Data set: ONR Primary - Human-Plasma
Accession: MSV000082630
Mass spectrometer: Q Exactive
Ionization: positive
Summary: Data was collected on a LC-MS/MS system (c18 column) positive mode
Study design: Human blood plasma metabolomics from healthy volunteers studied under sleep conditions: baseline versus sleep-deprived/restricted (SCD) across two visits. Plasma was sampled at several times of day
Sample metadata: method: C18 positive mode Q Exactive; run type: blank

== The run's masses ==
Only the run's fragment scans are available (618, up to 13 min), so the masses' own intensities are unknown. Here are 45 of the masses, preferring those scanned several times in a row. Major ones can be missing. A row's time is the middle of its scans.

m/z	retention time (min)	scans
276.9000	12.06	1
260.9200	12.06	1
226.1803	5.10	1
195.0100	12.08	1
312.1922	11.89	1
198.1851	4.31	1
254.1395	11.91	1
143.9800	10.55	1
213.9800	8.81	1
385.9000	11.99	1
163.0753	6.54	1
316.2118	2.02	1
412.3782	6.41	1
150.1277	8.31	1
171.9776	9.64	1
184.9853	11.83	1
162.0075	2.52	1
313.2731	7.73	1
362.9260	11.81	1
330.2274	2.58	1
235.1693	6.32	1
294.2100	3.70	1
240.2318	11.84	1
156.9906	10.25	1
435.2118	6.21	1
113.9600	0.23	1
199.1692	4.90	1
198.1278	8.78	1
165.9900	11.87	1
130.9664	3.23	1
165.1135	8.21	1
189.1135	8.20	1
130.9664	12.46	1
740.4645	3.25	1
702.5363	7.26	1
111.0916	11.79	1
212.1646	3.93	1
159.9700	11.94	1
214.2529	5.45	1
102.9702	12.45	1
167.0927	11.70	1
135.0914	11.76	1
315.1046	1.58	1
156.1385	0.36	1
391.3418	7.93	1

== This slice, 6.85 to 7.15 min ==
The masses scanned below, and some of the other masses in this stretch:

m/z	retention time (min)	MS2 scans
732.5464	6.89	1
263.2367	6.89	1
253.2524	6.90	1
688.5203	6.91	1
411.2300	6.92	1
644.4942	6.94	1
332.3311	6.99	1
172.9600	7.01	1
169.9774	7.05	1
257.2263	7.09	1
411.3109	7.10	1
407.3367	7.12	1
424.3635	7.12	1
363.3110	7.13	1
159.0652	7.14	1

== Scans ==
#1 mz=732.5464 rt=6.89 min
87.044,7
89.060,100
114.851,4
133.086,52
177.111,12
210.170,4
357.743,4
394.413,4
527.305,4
Tentatively CCCCCCCCCCCCOCCOCCOCCOCCOCCOCCOCCOCCOCCOCCOCCOCCO or a related isomer (C36H74O13, [M+NH4]+).
Peak assignments: m/z 177.111 C8H17O4+; m/z 133.086 C6H13O3+; m/z 89.060 C4H9O2+; m/z 87.044 C4H7O2+

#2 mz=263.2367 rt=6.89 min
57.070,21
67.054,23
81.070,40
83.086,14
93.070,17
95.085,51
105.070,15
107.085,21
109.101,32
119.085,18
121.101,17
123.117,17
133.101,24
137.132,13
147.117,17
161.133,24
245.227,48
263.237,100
Ion formula C18H31O+; adduct and structure open. Likely class: Fatty Acyls.
Peak assignments: m/z 263.237 C18H31O+ precursor; m/z 245.227 C18H29+; m/z 161.133 C12H17+; m/z 147.117 C11H15+; m/z 137.132 C10H17+; m/z 133.101 C10H13+; m/z 123.117 C9H15+; m/z 121.101 C9H13+; m/z 119.085 C9H11+; m/z 109.101 C8H13+; m/z 107.085 C8H11+; m/z 105.070 C8H9+; m/z 95.085 C7H11+; m/z 93.070 C7H9+; m/z 83.086 C6H11+; m/z 81.070 C6H9+; m/z 67.054 C5H7+; m/z 57.070 C4H9+

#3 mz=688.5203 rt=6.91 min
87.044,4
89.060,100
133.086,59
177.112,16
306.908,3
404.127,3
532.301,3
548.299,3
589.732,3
Likely formula C34H70O12 ([M+NH4]+, ion C34H74NO12+). Likely class: Organooxygen compounds.
Peak assignments: m/z 177.112 C8H17O4+; m/z 133.086 C6H13O3+; m/z 89.060 C4H9O2+; m/z 87.044 C4H7O2+
Chance of each structure for C34H70O12 [M+NH4]+: CCCCCCCCCCCCOCCOCCOCCOCCOCCOCCOCCOCCOCCOCCOCCO: 0.36; CCCCCCCCCCC(C)OCCOCCOCCOCCOCCOCCOCCOCCOCCOCCOCCO (in silico): 0.04; something else: 0.60

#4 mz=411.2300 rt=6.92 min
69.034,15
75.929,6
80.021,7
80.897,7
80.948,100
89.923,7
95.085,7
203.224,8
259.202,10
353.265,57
Fragments with one fitting formula: 95.085 C7H11+, 69.034 C4H5O+. No confident formula. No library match.

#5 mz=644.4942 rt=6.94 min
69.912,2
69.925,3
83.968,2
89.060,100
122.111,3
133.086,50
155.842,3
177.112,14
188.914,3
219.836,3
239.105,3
Likely formula C32H66O11 ([M+NH4]+, ion C32H70NO11+). Likely class: Organooxygen compounds.
Peak assignments: m/z 177.112 C8H17O4+; m/z 133.086 C6H13O3+; m/z 89.060 C4H9O2+
Chance of each structure for C32H66O11 [M+NH4]+: CCCCCCCCCCCCOCCOCCOCCOCCOCCOCCOCCOCCOCCOCCO: 0.37; CC(C)CC(C)CC(CC(C)C)OCCOCCOCCOCCOCCOCCOCCOCCOCCOCCO: 0.06; CCCCCCCCCCC(C)OCCOCCOCCOCCOCCOCCOCCOCCOCCOCCO (in silico): 0.04; something else: 0.53

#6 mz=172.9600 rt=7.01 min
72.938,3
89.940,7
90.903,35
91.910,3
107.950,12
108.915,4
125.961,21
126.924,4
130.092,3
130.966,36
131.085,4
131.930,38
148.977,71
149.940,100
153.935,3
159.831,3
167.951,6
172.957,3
Likely inorganic or metal-containing ion.

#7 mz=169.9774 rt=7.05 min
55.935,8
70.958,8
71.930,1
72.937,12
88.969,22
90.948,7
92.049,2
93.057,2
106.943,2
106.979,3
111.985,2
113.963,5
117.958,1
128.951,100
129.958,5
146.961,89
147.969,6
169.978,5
Likely inorganic or metal-containing ion.

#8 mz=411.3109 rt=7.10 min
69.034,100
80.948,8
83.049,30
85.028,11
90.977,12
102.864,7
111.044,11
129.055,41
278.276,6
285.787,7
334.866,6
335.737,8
Ion formula probably C24H43O5+.
Peak assignments: m/z 129.055 C6H9O3+; m/z 111.044 C6H7O2+; m/z 85.028 C4H5O2+; m/z 83.049 C5H7O+; m/z 69.034 C4H5O+
Chance of each structure: CCCCCCCCC=CCCCCCCCC(=O)OC1COC2C(O)COC12 as [M+H]+: 0.42; Sorbitan monooleate, CCCCCCCCC=CCCCCCCCC(=O)OCC(O)C1OCC(O)C1O as [M+H-H2O]+: 0.12; something else: 0.46

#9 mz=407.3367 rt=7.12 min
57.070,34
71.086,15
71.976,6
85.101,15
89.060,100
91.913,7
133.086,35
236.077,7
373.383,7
Likely Laureth-5, CCCCCCCCCCCCOCCOCCOCCOCCOCCO or a close isomer (C22H46O6, [M+H]+).
Peak assignments: m/z 85.101 C6H13+; m/z 71.086 C5H11+; m/z 57.070 C4H9+

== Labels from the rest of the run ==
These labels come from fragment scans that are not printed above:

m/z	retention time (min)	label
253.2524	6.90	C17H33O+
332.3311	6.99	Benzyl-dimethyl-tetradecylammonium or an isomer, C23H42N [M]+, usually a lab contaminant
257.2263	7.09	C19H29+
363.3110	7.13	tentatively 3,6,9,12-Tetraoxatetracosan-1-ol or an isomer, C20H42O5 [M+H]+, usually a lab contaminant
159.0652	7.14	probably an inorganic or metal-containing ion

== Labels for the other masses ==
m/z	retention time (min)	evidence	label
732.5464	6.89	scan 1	tentatively CCCCCCCCCCCCOCCOCCOCCOCCOCCOCCOCCOCCOCCOCCOCCOCCO or an isomer, C36H74O13 [M+NH4]+, usually a lab contaminant
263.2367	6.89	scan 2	C18H31O+
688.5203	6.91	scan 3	probably C34H70O12 [M+NH4]+
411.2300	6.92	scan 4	unknown
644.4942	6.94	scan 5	probably C32H66O11 [M+NH4]+
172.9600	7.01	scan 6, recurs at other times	probably an inorganic or metal-containing ion (perhaps background, or a peak's tail)
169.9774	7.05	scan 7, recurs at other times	probably an inorganic or metal-containing ion (perhaps background, or a peak's tail)
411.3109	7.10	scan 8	tentatively C24H43O5+
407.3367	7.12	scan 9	likely Laureth-5 or an isomer, C22H46O6 [M+H]+, usually a lab contaminant
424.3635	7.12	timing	probably [M+NH4]+ of the molecule that gives 407.3367 (likely Laureth-5 or an isomer), usually a lab contaminant

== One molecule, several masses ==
- At 7.12 min, 2 masses probably come from one molecule, likely Laureth-5 or an isomer (C22H46O6), usually a lab contaminant: 407.3367 [M+H]+ and 424.3635 [M+NH4]+.